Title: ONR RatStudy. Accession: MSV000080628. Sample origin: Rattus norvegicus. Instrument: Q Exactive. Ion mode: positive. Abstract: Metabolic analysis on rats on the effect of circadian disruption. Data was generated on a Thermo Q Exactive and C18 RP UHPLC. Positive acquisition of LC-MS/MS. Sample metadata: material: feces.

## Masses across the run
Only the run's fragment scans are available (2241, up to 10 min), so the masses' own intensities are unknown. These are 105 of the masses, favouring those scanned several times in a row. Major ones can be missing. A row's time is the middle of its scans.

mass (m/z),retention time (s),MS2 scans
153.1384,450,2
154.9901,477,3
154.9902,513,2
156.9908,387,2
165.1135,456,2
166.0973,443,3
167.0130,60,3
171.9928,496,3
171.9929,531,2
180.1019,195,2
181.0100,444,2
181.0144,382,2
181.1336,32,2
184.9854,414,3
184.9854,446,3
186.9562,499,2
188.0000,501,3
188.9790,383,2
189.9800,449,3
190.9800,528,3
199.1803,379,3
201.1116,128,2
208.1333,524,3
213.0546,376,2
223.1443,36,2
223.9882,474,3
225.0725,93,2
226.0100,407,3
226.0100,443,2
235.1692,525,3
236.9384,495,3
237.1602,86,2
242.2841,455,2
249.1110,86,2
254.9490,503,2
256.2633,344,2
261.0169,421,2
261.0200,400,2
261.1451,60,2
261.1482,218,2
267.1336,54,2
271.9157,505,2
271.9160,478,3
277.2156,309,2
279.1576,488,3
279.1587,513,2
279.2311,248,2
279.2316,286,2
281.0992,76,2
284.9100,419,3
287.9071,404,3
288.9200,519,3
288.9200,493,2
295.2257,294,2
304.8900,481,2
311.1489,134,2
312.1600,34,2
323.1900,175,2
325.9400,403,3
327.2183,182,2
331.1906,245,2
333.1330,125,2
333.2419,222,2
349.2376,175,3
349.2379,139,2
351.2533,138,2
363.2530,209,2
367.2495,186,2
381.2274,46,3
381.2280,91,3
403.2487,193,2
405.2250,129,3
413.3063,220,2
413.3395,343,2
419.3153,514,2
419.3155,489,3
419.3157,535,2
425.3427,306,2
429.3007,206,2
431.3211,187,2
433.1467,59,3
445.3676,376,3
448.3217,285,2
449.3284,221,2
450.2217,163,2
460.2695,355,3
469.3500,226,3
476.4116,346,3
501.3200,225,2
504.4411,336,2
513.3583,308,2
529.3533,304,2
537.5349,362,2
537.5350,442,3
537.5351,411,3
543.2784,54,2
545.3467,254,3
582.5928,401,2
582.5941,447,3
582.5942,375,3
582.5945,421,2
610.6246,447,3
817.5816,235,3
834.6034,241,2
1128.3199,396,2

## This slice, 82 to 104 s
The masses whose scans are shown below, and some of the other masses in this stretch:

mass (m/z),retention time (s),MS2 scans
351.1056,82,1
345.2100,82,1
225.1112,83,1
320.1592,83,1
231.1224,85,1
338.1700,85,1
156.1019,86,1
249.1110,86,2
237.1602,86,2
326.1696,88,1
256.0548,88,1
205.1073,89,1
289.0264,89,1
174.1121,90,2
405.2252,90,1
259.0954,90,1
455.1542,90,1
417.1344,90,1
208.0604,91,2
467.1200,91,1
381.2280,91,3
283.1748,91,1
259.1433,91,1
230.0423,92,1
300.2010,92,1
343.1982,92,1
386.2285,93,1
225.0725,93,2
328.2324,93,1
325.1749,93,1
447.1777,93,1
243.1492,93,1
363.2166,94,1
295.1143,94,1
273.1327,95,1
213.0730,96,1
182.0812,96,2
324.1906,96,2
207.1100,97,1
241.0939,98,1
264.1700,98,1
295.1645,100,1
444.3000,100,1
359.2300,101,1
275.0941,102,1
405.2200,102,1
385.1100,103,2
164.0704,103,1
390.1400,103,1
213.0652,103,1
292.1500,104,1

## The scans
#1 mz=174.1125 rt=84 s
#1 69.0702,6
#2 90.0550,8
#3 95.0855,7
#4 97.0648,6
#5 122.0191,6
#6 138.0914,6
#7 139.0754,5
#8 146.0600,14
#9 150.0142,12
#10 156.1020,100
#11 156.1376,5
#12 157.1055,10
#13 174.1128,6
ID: Ion formula C8H16NO3+; adduct and structure open.
Peaks:
69.0702: C5H9+
90.0550: C3H8NO2+ (loss of C5H8O)
95.0855: C7H11+ (loss of CH5NO3)
97.0648: C6H9O+ (loss of C2H7NO2)
138.0914: C8H12NO+ (loss of 2 H2O)
139.0754: C8H11O2+ (loss of H2O + NH3)
156.1020: C8H14NO2+ (loss of H2O)
174.1128: C8H16NO3+ precursor

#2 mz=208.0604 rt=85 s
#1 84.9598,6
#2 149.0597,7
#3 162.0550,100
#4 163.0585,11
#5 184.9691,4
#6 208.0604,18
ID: Ion C10H10NO4+, likely [M+H]+ of C10H9NO4; structure open.
Peaks:
149.0597: C9H9O2+ (loss of CHNO2)
162.0550: C9H8NO2+ (loss of CH2O2)
208.0604: C10H10NO4+ precursor

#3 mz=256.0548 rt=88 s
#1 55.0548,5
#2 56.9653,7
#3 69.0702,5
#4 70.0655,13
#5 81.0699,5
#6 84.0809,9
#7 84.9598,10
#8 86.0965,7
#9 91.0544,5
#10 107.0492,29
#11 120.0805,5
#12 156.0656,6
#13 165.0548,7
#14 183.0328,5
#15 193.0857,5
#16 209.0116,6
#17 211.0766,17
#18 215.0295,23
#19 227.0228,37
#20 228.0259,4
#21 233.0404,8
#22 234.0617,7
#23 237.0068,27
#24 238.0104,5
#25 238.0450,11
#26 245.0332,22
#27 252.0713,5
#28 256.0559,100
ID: Neutral losses: H2O to 238.0450. Low-mass fragments fit 55.0548 C4H7+.

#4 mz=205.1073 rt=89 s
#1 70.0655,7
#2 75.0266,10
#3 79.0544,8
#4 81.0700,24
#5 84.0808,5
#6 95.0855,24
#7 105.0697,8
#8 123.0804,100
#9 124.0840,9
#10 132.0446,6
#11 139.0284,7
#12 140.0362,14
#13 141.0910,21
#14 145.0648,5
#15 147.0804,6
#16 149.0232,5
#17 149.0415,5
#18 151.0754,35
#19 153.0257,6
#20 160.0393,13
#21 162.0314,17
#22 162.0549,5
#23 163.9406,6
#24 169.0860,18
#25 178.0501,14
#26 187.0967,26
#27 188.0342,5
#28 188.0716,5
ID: Ion C9H17O5+, likely [M+H]+ of C9H16O5; structure open.
Peaks:
79.0544: C6H7+
81.0700: C6H9+
95.0855: C7H11+
105.0697: C8H9+
123.0804: C8H11O+
141.0910: C8H13O2+ (loss of CH2O2 + H2O)
151.0754: C9H11O2+ (loss of 3 H2O)
169.0860: C9H13O3+ (loss of 2 H2O)
187.0967: C9H15O4+ (loss of H2O)

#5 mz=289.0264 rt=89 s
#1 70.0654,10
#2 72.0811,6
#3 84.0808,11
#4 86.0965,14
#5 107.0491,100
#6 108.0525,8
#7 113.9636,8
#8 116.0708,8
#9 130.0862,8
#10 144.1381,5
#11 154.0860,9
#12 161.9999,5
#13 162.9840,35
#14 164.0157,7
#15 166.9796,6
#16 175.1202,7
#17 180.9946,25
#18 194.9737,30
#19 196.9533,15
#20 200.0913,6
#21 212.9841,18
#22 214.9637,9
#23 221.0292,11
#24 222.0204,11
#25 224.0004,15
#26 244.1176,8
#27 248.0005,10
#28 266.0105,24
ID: Low-mass fragments fit 86.0965 C5H12N+, 84.0808 C5H10N+, 72.0811 C4H10N+, 70.0654 C4H8N+.

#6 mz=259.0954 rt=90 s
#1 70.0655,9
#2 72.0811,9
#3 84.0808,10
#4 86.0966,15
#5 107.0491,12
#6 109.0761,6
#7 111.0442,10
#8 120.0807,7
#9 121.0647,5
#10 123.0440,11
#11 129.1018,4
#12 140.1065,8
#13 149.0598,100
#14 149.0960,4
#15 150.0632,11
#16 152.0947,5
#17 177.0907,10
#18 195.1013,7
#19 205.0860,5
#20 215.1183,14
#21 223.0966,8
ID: Low-mass fragments fit 120.0807 C8H10N+, 109.0761 C6H9N2+, 86.0966 C5H12N+, 84.0808 C5H10N+, 72.0811 C4H10N+, 70.0655 C4H8N+. Often a marker: 86.0966 (leucine or isoleucine immonium); isomers are possible.

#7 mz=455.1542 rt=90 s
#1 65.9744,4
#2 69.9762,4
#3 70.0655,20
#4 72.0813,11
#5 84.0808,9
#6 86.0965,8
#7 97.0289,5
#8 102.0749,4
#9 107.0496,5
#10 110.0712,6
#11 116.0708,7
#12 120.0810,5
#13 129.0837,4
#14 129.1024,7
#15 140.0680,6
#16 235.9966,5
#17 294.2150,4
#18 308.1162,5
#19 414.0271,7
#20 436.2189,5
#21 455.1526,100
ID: Low-mass fragments fit 129.1024 C6H13N2O+, 120.0810 C8H10N+, 116.0708 C5H10NO2+, 107.0496 C7H7O+, 97.0289 C5H5O2+, 86.0965 C5H12N+, 84.0808 C5H10N+, 72.0813 C4H10N+, 70.0655 C4H8N+. Often a marker: 120.0810 (phenylalanine immonium), 86.0965 (leucine or isoleucine immonium), 84.0808 (lysine or pipecolate immonium); isomers are possible.

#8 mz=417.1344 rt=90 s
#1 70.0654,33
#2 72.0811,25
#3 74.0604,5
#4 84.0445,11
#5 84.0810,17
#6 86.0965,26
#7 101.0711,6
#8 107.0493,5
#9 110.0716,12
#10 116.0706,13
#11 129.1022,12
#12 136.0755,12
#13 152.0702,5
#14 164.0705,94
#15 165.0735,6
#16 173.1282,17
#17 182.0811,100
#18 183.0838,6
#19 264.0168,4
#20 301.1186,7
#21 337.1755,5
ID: Low-mass fragments fit 116.0706 C5H10NO2+, 101.0711 C4H9N2O+, 86.0965 C5H12N+, 84.0810 C5H10N+, 84.0445 C4H6NO+, 72.0811 C4H10N+, 70.0654 C4H8N+. Often a marker: 86.0965 (leucine or isoleucine immonium), 84.0810 (lysine or pipecolate immonium), 70.0654 (proline immonium); isomers are possible.

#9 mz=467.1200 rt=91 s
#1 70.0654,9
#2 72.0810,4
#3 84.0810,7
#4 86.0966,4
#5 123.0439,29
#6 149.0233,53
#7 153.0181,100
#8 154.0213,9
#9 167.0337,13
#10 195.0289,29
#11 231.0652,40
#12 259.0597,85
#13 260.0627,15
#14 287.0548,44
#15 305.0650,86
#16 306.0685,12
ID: Taxifolin 7-glucoside, O=C1c2c(O)cc(OC3OC(CO)C(O)C(O)C3O)cc2OC(c2ccc(O)c(O)c2)C1O or a close isomer (C21H22O12, [M+H]+).
Peaks:
123.0439: C7H7O2+
149.0233: C8H5O3+
153.0181: C7H5O4+
167.0337: C8H7O4+
195.0289: C9H7O5+
231.0652: C13H11O4+
259.0597: C14H11O5+
287.0548: C15H11O6+
305.0650: C15H13O7+
Chance of each structure for C21H22O12 [M+H]+:
Taxifolin 7-glucoside, O=C1c2c(O)cc(OC3OC(CO)C(O)C(O)C3O)cc2OC(c2ccc(O)c(O)c2)C1O (9%)
Taxifolin-3-glucoside, O=C1c2c(O)cc(O)cc2OC(c2ccc(O)c(O)c2)C1OC1OC(CO)C(O)C(O)C1O (5%)
O=C1c2c(O)cc(O)cc2OC(c2ccc(O)c(OC3OC(CO)C(O)C(O)C3O)c2)C1O (4%)
other (82%)

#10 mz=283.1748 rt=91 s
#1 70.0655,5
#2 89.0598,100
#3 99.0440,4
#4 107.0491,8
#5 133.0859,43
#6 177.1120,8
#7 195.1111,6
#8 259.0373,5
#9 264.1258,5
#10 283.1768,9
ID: [M+H]+ of C12H26O7: Hexaethylene glycol, OCCOCCOCCOCCOCCOCCO. Class: Organooxygen compounds.
Peaks:
89.0598: C4H9O2+ (*CCOCCO)
99.0440: C5H7O2+
107.0491: C7H7O+
133.0859: C6H13O3+ (*CCOCCOCCO)
177.1120: C8H17O4+ (*CCOCCOCCOCCO)
283.1768: C12H27O7+ precursor
Chance of each structure for C12H26O7 [M+H]+:
Hexaethylene glycol, OCCOCCOCCOCCOCCOCCO (90%)
other (10%)

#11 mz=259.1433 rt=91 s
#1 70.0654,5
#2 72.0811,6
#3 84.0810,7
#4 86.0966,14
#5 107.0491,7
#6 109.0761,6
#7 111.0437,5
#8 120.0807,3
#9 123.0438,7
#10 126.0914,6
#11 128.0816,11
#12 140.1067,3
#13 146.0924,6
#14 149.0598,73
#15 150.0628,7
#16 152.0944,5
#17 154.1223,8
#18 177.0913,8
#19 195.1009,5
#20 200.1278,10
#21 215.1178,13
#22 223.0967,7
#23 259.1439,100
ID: Tentative formulas, best first: C15H19N2O2+, score 0.32. Low-mass fragments fit 109.0761 C6H9N2+, 86.0966 C5H12N+, 84.0810 C5H10N+, 72.0811 C4H10N+, 70.0654 C4H8N+. Often a marker: 86.0966 (leucine or isoleucine immonium); isomers are possible.

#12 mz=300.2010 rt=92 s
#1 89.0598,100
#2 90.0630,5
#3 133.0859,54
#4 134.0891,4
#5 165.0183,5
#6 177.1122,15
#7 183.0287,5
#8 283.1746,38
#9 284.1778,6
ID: Appears at about the same time as scan 10, and the two masses fit one molecule, C12H26O7, as [M+H]+ there and [M+NH4]+ here. [M+NH4]+ of C12H26O7: Hexaethylene glycol, OCCOCCOCCOCCOCCOCCO.
Peaks:
89.0598: C4H9O2+ (*CCOCCO)
133.0859: C6H13O3+ (*CCOCCOCCO)
283.1746: C12H27O7+ (loss of NH3)
Chance of each structure for C12H26O7 [M+NH4]+:
Hexaethylene glycol, OCCOCCOCCOCCOCCOCCO (92%)
other (8%)

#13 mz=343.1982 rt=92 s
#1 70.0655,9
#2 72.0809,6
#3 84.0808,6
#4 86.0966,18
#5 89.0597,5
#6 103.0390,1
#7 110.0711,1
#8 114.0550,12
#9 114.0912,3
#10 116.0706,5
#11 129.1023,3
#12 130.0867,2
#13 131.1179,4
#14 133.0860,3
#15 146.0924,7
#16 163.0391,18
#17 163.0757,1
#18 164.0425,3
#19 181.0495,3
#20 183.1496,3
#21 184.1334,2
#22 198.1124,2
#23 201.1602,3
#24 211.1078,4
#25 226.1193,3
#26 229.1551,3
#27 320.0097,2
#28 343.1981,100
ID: Ion C15H27N4O5+, likely [M+H]+ of C15H26N4O5; structure open. Class: Carboxylic acids and derivatives. This scan alone may not settle the call.
Peaks:
70.0655: C4H8N+
72.0809: C4H10N+
84.0808: C5H10N+
86.0966: C5H12N+
89.0597: C4H9O2+
103.0390: C4H7O3+
110.0711: C5H8N3+
114.0550: C5H8NO2+
114.0912: C6H12NO+
116.0706: C5H10NO2+
129.1023: C6H13N2O+
130.0867: C6H12NO2+
131.1179: C6H15N2O+
133.0860: C6H13O3+
146.0924: C5H12N3O2+
163.0391: C9H7O3+
163.0757: C10H11O2+
181.0495: C9H9O4+
183.1496: C10H19N2O+
184.1334: C10H18NO2+
198.1124: C10H16NO3+
201.1602: C10H21N2O2+
211.1078: C10H15N2O3+
226.1193: C10H16N3O3+
229.1551: C11H21N2O3+
343.1981: C15H27N4O5+ precursor
Chance of each structure for C15H26N4O5 [M+H]+:
Asn-Ile-Pro, CCC(C)C(NC(=O)C(N)CC(N)=O)C(=O)N1CCCC1C(=O)O (11%)
Asn-Leu-Pro, CC(C)CC(NC(=O)C(N)CC(N)=O)C(=O)N1CCCC1C(=O)O (5%)
other (84%)

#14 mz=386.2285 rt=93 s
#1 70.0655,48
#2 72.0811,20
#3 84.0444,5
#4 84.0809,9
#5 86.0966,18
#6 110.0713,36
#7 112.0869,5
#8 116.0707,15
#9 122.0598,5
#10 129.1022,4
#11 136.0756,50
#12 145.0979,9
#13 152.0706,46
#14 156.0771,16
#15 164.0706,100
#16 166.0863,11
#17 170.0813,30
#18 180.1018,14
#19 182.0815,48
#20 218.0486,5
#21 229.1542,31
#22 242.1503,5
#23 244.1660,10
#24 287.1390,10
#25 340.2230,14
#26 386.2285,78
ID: Tentative composition C18H32N3O6+.
Peaks:
70.0655: C4H8N+
72.0811: C4H10N+
84.0444: C4H6NO+
84.0809: C5H10N+
86.0966: C5H12N+
110.0713: C5H8N3+
112.0869: C5H10N3+
116.0707: C5H10NO2+
122.0598: C7H8NO+
129.1022: C6H13N2O+
136.0756: C8H10NO+
145.0979: C6H13N2O2+
152.0706: C8H10NO2+
156.0771: C6H10N3O2+
164.0706: C9H10NO2+
166.0863: C9H12NO2+
170.0813: C8H12NO3+
180.1018: C10H14NO2+
182.0815: C9H12NO3+
229.1542: C11H21N2O3+
242.1503: C11H20N3O3+
244.1660: C11H22N3O3+
287.1390: C16H19N2O3+
340.2230: C17H30N3O4+ (loss of CH2O2)
386.2285: C18H32N3O6+ precursor

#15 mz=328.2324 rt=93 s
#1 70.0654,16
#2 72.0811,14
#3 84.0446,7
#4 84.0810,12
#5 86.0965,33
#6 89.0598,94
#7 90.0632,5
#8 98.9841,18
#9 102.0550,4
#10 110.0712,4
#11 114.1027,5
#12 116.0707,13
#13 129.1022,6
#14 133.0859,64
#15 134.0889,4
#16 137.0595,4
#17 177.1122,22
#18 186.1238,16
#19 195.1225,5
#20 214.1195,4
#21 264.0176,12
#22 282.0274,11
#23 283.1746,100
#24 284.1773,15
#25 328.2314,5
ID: Tentative composition C14H34NO7+.
Peaks:
89.0598: C4H9O2+
133.0859: C6H13O3+
137.0595: C8H9O2+
177.1122: C8H17O4+
195.1225: C8H19O5+
283.1746: C12H27O7+ (loss of C2H7N)
328.2314: C14H34NO7+ precursor

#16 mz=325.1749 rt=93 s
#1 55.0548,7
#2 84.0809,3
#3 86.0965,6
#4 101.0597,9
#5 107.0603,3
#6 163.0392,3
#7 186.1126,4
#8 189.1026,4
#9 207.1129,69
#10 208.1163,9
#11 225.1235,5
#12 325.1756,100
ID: Tentative composition C16H25N2O5+. This scan alone may not settle the call.
Peaks:
55.0548: C4H7+
84.0809: C5H10N+
86.0965: C5H12N+
101.0597: C5H9O2+
107.0603: C6H7N2+
163.0392: C9H7O3+
186.1126: C9H16NO3+
189.1026: C11H13N2O+
207.1129: C11H15N2O2+
225.1235: C11H17N2O3+
325.1756: C16H25N2O5+ precursor

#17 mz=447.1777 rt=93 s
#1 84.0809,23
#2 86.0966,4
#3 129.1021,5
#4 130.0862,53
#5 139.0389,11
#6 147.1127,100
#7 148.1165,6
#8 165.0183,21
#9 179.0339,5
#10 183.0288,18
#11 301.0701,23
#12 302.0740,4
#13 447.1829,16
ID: Ion C22H27N2O8+, likely [M+H]+ of C22H26N2O8; structure open.
Peaks:
84.0809: C5H10N+
86.0966: C5H12N+
129.1021: C6H13N2O+
130.0862: C6H12NO2+
139.0389: C7H7O3+
147.1127: C6H15N2O2+
165.0183: C8H5O4+
179.0339: C9H7O4+
183.0288: C8H7O5+
301.0701: C16H13O6+

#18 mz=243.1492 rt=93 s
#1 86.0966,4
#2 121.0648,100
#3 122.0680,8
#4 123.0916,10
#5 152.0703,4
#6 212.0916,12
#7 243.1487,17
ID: Ion formula C15H19N2O+; adduct and structure open.
Peaks:
86.0966: C5H12N+
121.0648: C8H9O+
123.0916: C7H11N2+
243.1487: C15H19N2O+ precursor

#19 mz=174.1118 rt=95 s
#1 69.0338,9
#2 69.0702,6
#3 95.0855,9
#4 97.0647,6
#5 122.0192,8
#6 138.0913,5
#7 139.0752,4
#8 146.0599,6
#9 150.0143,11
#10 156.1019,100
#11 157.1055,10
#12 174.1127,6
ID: Ion formula C8H16NO3+; adduct and structure open.
Peaks:
69.0338: C4H5O+
69.0702: C5H9+
95.0855: C7H11+ (loss of CH5NO3)
97.0647: C6H9O+ (loss of C2H7NO2)
138.0913: C8H12NO+ (loss of 2 H2O)
139.0752: C8H11O2+ (loss of H2O + NH3)
156.1019: C8H14NO2+ (loss of H2O)
174.1127: C8H16NO3+ precursor

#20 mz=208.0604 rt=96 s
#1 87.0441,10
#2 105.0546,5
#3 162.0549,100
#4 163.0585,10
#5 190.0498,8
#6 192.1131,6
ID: Ion formula C10H10NO4+; adduct and structure open.
Peaks:
87.0441: C4H7O2+
162.0549: C9H8NO2+ (loss of CH2O2)
190.0498: C10H8NO3+ (loss of H2O)

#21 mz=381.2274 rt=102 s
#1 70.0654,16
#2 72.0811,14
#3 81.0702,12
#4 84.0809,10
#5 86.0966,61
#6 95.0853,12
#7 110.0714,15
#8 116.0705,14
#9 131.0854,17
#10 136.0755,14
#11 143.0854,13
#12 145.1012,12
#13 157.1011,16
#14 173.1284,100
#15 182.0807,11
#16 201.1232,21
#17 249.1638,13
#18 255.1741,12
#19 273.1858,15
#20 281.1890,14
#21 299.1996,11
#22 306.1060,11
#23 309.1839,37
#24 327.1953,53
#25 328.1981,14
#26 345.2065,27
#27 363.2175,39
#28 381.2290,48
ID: Tentative formulas, best first: C22H29N4O2+, score 0.31. Neutral losses: H2O to 363.2175, 2 H2O to 345.2065, 3 H2O to 327.1953. Low-mass fragments fit 157.1011 C12H13+, 145.1012 C11H13+, 143.0854 C11H11+, 131.0854 C10H11+, 116.0705 C5H10NO2+, 95.0853 C7H11+, 86.0966 C5H12N+, 84.0809 C5H10N+, 81.0702 C6H9+, 72.0811 C4H10N+, 70.0654 C4H8N+. Often a marker: 86.0966 (leucine or isoleucine immonium), 70.0654 (proline immonium); isomers are possible.

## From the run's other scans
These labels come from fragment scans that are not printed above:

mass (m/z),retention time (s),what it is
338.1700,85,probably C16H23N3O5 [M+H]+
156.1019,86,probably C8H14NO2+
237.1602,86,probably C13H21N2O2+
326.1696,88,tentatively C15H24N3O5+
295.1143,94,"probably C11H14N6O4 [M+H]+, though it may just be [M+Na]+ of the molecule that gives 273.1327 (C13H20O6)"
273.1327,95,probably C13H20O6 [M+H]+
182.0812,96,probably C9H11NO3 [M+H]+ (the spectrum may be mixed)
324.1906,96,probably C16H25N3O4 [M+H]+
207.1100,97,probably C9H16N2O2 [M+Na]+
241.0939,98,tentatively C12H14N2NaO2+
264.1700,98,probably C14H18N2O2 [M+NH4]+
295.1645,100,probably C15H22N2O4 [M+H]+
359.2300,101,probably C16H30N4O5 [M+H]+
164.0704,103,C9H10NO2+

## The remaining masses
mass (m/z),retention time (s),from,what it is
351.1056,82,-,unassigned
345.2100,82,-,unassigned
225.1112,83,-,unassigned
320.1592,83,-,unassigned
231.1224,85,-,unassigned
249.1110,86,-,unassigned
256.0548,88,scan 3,unassigned
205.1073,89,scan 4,probably C9H16O5 [M+H]+
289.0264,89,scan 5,unassigned
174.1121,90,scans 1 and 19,C8H16NO3+
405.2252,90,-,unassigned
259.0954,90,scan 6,unassigned
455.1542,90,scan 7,unassigned
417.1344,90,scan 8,unassigned
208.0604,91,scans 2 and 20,probably C10H9NO4 [M+H]+
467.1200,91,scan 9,"Taxifolin 7-glucoside or an isomer, C21H22O12 [M+H]+"
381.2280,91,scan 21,unassigned
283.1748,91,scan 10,"Hexaethylene glycol, C12H26O7 [M+H]+, usually a lab contaminant"
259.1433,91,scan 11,unassigned
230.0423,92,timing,probably [M+Na]+ of the molecule that gives 208.0604 (C10H9NO4)
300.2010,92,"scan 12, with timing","probably [M+NH4]+ of the molecule that gives 283.1748 (Hexaethylene glycol), usually a lab contaminant"
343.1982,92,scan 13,probably C15H26N4O5 [M+H]+
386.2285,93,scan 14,tentatively C18H32N3O6+
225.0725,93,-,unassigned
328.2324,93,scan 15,"tentatively C14H34NO7+, in a PEG-type series, so probably a contaminant"
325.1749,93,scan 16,tentatively C16H25N2O5+
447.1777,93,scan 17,probably C22H26N2O8 [M+H]+
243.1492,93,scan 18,C15H19N2O+
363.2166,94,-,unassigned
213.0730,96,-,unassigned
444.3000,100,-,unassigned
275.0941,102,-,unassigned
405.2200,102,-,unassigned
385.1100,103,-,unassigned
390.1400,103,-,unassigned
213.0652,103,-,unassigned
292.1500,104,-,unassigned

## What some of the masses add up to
- At 91 s, 2 masses probably come from one molecule, C10H9NO4: 208.0604 [M+H]+ and 230.0423 [M+Na]+.
- At 91 s, 2 masses probably come from one molecule, Hexaethylene glycol (C12H26O7), usually a lab contaminant: 283.1748 [M+H]+ and 300.2010 [M+NH4]+.